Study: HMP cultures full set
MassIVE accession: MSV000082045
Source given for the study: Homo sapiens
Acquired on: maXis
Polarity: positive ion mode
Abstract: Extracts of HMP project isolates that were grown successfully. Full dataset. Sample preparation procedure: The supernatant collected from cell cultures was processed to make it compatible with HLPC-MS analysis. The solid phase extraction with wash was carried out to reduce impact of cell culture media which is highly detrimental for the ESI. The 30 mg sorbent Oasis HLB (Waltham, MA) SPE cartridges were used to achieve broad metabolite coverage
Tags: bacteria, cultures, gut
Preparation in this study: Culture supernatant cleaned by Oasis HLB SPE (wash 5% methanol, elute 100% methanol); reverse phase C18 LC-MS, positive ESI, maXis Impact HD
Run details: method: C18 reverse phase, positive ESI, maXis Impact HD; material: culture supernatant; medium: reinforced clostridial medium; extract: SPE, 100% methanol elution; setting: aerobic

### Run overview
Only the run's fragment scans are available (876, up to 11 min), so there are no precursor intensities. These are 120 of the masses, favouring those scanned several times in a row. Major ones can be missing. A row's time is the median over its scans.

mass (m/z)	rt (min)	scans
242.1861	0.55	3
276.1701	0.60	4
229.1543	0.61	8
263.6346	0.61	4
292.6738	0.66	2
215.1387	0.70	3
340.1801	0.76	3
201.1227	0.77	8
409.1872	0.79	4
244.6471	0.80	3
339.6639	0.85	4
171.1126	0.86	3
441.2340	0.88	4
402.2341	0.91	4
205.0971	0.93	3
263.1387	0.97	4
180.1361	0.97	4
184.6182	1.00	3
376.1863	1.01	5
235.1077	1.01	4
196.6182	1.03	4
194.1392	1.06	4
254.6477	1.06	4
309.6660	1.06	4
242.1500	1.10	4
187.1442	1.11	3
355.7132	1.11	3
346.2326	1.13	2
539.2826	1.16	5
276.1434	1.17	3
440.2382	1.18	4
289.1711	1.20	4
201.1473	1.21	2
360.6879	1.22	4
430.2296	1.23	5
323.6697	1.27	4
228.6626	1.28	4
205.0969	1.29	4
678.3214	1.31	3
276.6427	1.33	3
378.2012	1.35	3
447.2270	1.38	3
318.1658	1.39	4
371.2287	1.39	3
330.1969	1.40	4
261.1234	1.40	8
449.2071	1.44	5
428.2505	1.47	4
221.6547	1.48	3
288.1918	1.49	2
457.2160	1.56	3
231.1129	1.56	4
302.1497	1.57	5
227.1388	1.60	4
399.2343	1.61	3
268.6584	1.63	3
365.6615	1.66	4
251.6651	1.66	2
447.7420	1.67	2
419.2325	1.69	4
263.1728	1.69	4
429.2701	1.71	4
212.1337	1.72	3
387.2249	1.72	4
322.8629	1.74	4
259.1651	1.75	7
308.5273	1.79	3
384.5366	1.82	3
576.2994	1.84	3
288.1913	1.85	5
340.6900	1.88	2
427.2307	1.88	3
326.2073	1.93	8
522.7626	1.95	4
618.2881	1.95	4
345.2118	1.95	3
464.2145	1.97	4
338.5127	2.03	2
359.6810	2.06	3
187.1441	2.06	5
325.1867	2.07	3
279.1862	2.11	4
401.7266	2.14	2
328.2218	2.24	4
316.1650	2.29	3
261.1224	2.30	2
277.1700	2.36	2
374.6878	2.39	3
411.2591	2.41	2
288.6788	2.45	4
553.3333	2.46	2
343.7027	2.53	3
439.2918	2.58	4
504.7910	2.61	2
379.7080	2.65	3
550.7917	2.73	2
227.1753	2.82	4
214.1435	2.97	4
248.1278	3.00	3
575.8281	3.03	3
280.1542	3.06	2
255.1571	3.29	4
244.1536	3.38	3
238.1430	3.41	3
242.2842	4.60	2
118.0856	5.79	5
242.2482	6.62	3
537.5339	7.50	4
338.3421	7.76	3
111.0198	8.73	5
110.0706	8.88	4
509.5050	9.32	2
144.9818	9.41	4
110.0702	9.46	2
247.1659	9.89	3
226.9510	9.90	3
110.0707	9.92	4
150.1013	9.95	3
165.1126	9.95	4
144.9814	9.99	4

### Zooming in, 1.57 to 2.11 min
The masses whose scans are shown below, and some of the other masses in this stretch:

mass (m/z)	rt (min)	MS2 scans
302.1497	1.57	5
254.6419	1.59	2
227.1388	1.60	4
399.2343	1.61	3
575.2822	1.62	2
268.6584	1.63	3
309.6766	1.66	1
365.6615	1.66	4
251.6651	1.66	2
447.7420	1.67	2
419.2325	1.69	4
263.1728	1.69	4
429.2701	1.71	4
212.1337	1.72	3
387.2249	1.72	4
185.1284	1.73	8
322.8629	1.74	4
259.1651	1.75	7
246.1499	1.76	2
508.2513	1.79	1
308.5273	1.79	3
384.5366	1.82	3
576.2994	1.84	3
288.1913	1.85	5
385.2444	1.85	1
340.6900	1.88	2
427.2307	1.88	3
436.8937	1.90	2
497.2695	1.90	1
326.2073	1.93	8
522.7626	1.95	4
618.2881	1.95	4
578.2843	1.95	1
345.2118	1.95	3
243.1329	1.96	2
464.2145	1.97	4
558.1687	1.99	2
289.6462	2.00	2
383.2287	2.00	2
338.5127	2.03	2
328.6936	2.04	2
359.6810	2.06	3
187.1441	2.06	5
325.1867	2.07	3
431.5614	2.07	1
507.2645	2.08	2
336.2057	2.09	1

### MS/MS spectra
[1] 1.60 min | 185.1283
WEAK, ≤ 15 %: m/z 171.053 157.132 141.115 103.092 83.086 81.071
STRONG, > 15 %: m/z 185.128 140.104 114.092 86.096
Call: Ion formula C9H17N2O2+; adduct and structure open.

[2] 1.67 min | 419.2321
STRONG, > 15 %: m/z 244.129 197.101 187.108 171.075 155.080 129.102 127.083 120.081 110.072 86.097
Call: By mass alone: 86.097 C5H12N+. Commonly read as 86.097 (leucine or isoleucine immonium), though other structures fit.

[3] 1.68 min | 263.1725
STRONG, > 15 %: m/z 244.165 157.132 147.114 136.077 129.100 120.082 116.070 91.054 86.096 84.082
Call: By mass alone: 116.070 C5H10NO2+, 86.096 C5H12N+, 84.082 C5H10N+. Commonly read as 86.096 (leucine or isoleucine immonium), 84.082 (lysine or pipecolate immonium), though other structures fit.

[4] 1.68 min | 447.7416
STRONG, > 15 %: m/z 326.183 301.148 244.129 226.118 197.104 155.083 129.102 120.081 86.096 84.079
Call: By mass alone: 86.096 C5H12N+, 84.079 C5H10N+. Commonly read as 86.096 (leucine or isoleucine immonium), 84.079 (lysine or pipecolate immonium), though other structures fit.

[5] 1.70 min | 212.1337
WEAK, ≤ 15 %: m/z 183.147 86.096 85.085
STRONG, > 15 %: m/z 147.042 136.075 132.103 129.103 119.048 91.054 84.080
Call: Unknown.

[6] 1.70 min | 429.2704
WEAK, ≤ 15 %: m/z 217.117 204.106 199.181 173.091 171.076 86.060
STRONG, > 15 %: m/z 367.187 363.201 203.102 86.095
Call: Ion C20H37N4O6+, likely [M+H]+ of C20H36N4O6; structure open.

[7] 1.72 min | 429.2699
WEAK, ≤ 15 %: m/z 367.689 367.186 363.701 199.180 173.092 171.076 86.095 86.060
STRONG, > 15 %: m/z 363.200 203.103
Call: Ion C20H37N4O6+, likely [M+H]+ of C20H36N4O6; structure open.

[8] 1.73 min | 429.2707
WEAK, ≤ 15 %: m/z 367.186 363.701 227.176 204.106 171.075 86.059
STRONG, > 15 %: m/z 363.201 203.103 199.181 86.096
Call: Ion C20H37N4O6+, likely [M+H]+ of C20H36N4O6; structure open.

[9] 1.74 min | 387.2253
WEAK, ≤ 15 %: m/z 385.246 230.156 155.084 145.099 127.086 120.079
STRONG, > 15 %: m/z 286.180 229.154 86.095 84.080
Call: Ion C17H31N4O6+, likely [M+H]+ of C17H30N4O6; structure open. Class: Polypeptides.

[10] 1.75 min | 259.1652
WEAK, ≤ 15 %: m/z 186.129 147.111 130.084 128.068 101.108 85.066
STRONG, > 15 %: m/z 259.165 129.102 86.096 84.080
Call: Ion C12H23N2O4+, likely [M+H]+ of C12H22N2O4; structure open. Class: Carboxylic acids and derivatives.

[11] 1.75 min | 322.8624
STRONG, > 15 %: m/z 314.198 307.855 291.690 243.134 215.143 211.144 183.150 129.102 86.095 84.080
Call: By mass alone: 86.095 C5H12N+, 84.080 C5H10N+. Commonly read as 86.095 (leucine or isoleucine immonium), 84.080 (lysine or pipecolate immonium), though other structures fit.

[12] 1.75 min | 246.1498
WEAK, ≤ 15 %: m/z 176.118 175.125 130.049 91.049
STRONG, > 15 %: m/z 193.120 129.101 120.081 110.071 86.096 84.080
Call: Ion C15H20NO2+, likely [M+H]+ of C15H19NO2; structure open.

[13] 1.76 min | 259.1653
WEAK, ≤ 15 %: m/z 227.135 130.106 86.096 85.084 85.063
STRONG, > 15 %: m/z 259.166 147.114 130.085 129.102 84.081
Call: Ion C12H23N2O4+, likely [M+H]+ of C12H22N2O4; structure open. Class: Carboxylic acids and derivatives.

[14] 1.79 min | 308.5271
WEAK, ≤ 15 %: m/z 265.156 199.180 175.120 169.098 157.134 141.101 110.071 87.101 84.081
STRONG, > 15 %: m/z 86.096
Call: By mass alone: 86.096 C5H12N+, 84.081 C5H10N+. Commonly read as 86.096 (leucine or isoleucine immonium), though other structures fit.

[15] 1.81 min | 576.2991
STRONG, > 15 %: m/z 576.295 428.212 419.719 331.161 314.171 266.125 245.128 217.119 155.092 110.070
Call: Unknown.

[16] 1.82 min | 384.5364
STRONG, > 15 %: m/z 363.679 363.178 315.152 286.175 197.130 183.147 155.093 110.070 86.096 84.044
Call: By mass alone: 86.096 C5H12N+, 84.044 C4H6NO+. Commonly read as 86.096 (leucine or isoleucine immonium), 84.044 (glutamate or glutamine fragment), though other structures fit.

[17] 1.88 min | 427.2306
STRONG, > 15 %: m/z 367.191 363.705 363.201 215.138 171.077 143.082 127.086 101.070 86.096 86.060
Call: By mass alone: 101.070 C4H9N2O+, 86.096 C5H12N+, 86.060 C4H8NO+. Commonly read as 86.096 (leucine or isoleucine immonium), though other structures fit.

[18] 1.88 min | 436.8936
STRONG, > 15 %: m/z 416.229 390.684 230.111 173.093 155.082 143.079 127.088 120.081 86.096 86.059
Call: By mass alone: 86.096 C5H12N+, 86.059 C4H8NO+. Commonly read as 86.096 (leucine or isoleucine immonium), though other structures fit.

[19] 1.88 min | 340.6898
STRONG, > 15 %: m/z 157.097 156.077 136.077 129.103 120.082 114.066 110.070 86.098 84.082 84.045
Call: By mass alone: 84.045 C4H6NO+. Commonly read as 84.045 (glutamate or glutamine fragment), though other structures fit.

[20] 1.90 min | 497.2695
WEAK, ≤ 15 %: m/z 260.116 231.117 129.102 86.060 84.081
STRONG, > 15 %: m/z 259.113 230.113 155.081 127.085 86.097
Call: Ion C22H37N6O7+, likely [M+H]+ of C22H36N6O7; structure open. Class: Polypeptides.
Ranked candidates for C22H36N6O7 [M+H]+:
  22% CCC(C)C(NC(=O)C1CCCN1C(=O)CN)C(=O)N1CCCC1C(=O)NC(CC(N)=O)C(=O)O
  4% CCC(C)C(NC(=O)CNC(=O)C1CCCN1)C(=O)N1CCCC1C(=O)NC(CC(N)=O)C(=O)O (in silico)
  3% CC(C)CC(NC(=O)C1CCCN1C(=O)CN)C(=O)N1CCCC1C(=O)NC(CC(N)=O)C(=O)O (in silico)
  71% other

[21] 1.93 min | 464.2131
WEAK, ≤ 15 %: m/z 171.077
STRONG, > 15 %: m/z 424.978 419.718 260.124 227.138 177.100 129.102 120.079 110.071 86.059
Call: Ion C21H30N5O7+, likely [M+H]+ of C21H29N5O7; structure open.
Ranked candidates for C21H29N5O7 [M+H]+:
  18% CC(NC(=O)CNC(=O)C1CC(O)CN1C(=O)C(Cc1ccccc1)NC(=O)CN)C(=O)O (in silico)
  82% other

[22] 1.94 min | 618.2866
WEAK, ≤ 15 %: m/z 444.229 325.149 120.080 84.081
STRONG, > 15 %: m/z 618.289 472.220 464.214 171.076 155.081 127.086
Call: Ion C28H40N7O9+, likely [M+H]+ of C28H39N7O9; structure open. Class: Polypeptides.
Ranked candidates for C28H39N7O9 [M+H]+:
  15% NCC(=O)N1CCCC1C(=O)N1CC(O)CC1C(=O)NCC(=O)NC(Cc1ccccc1)C(=O)NC(CCC(N)=O)C(=O)O (in silico)
  85% other

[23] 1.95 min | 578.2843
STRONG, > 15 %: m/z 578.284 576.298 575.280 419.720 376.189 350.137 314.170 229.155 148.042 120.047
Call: Ion C24H44N5O9S+, likely [M+H]+ of C24H43N5O9S; structure open.
Ranked candidates for C24H43N5O9S [M+H]+:
  7% CC(C)CC(NC(=O)C1CCCN1C(=O)C(CCS(C)=O)NC(=O)C(NC(=O)C(N)C(C)O)C(C)O)C(=O)O (in silico)
  3% CCC(C)C(NC(=O)C1CCCN1C(=O)C(CCS(C)=O)NC(=O)C(NC(=O)C(N)C(C)O)C(C)O)C(=O)O (in silico)
  90% other

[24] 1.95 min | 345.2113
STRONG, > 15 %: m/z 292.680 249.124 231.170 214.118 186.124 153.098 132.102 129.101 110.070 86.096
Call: Best ion formula, uncertain: C15H29N4O5+. This scan alone may not settle the call.
Ranked candidates for C15H28N4O5 [M+H]+:
  4% Leu-Asn-Val, CC(C)CC(N)C(=O)NC(CC(N)=O)C(=O)NC(C(=O)O)C(C)C
  3% Ile-Asn-Val, CCC(C)C(N)C(=O)NC(CC(N)=O)C(=O)NC(C(=O)O)C(C)C
  3% Asn-Val-Leu, CC(C)CC(NC(=O)C(NC(=O)C(N)CC(N)=O)C(C)C)C(=O)O
  90% other

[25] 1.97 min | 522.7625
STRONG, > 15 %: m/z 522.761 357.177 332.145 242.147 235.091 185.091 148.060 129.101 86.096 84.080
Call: By mass alone: 86.096 C5H12N+, 84.080 C5H10N+. Commonly read as 86.096 (leucine or isoleucine immonium), 84.080 (lysine or pipecolate immonium), though other structures fit.

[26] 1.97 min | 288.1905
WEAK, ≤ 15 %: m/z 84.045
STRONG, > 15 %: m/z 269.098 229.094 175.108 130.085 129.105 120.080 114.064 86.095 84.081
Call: Best ion formula, uncertain: C13H26N3O4+.
Ranked candidates for C13H25N3O4 [M+H]+:
  10% Ile-Gly-Val, CCC(C)C(N)C(=O)NCC(=O)NC(C(=O)O)C(C)C
  9% Leu-Gly-Val, CC(C)CC(N)C(=O)NCC(=O)NC(C(=O)O)C(C)C
  3% CCC(C)C(N)C(=O)NC(CCCCNC=O)C(=O)O (in silico)
  78% other

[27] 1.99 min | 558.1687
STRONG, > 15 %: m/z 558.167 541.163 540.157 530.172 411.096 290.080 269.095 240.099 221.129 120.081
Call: Mass differences fit H2O to 540.157, CO to 530.172. Ion C22H32N5O8S2+, likely [M+H]+ of C22H31N5O8S2; structure open.

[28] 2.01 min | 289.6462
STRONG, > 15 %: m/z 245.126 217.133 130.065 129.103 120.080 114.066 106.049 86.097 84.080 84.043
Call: By mass alone: 86.097 C5H12N+, 84.080 C5H10N+. Commonly read as 86.097 (leucine or isoleucine immonium), 84.080 (lysine or pipecolate immonium), though other structures fit.

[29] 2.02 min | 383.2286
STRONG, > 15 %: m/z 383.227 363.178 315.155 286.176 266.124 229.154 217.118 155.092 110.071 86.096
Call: Ion C18H31N4O5+, likely [M+H]+ of C18H30N4O5; structure open. Class: Polypeptides. This scan alone may not settle the call.
Ranked candidates for C18H30N4O5 [M+H]+:
  7% CC(C)CC(NC(=O)C1CCCN1C(=O)CNC(=O)C1CCCN1)C(=O)O (in silico)
  7% CCC(C)C(NC(=O)C1CCCN1C(=O)CNC(=O)C1CCCN1)C(=O)O (in silico)
  86% other

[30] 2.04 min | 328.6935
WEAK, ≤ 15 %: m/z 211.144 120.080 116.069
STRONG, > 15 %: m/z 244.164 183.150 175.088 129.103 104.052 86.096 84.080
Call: By mass alone: 86.096 C5H12N+, 84.080 C5H10N+. Commonly read as 86.096 (leucine or isoleucine immonium), 84.080 (lysine or pipecolate immonium), though other structures fit.

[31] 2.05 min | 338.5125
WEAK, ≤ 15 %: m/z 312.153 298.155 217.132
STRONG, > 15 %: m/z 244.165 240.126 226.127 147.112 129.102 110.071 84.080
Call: By mass alone: 84.080 C5H10N+. Commonly read as 84.080 (lysine or pipecolate immonium), though other structures fit.

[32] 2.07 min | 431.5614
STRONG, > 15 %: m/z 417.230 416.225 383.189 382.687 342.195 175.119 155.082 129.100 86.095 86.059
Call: By mass alone: 86.095 C5H12N+, 86.059 C4H8NO+. Commonly read as 86.095 (leucine or isoleucine immonium), though other structures fit.

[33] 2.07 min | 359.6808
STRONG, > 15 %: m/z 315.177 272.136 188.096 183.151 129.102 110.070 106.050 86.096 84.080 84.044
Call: By mass alone: 106.050 C3H8NO3+, 86.096 C5H12N+, 84.080 C5H10N+, 84.044 C4H6NO+. Commonly read as 86.096 (leucine or isoleucine immonium), 84.080 (lysine or pipecolate immonium), 84.044 (glutamate or glutamine fragment), though other structures fit.

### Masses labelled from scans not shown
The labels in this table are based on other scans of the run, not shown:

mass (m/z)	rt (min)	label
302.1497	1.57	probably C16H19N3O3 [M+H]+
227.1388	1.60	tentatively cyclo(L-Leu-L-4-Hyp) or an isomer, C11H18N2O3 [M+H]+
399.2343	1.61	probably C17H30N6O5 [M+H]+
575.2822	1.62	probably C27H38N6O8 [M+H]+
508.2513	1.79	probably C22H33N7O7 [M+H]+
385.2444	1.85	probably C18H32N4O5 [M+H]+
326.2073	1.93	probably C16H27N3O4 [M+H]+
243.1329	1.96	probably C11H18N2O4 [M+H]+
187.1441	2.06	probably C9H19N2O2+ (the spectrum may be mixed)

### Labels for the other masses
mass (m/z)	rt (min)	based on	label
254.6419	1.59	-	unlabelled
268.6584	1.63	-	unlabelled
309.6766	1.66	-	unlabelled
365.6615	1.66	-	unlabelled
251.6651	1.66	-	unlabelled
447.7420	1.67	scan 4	unlabelled
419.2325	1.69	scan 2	unlabelled
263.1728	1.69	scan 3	unlabelled
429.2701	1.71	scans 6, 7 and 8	probably C20H36N4O6 [M+H]+
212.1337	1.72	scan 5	unlabelled
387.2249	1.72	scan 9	probably C17H30N4O6 [M+H]+
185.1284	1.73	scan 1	C9H17N2O2+
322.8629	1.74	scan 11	unlabelled
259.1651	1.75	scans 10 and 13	probably C12H22N2O4 [M+H]+
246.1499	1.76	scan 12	probably C15H19NO2 [M+H]+
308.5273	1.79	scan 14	unlabelled
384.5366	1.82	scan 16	unlabelled
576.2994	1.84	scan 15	unlabelled
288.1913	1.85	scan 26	tentatively C13H26N3O4+
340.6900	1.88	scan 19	unlabelled
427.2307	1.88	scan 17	unlabelled
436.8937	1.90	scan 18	unlabelled
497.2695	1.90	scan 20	probably C22H36N6O7 [M+H]+
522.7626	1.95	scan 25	unlabelled
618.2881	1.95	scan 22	probably C28H39N7O9 [M+H]+
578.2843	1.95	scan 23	probably C24H43N5O9S [M+H]+
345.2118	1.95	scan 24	tentatively C15H29N4O5+
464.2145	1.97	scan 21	probably C21H29N5O7 [M+H]+
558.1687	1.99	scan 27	probably C22H31N5O8S2 [M+H]+
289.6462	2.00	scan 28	unlabelled
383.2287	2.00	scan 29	probably C18H30N4O5 [M+H]+
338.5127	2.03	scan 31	unlabelled
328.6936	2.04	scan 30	unlabelled
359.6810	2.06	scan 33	unlabelled
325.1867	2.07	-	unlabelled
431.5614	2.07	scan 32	unlabelled
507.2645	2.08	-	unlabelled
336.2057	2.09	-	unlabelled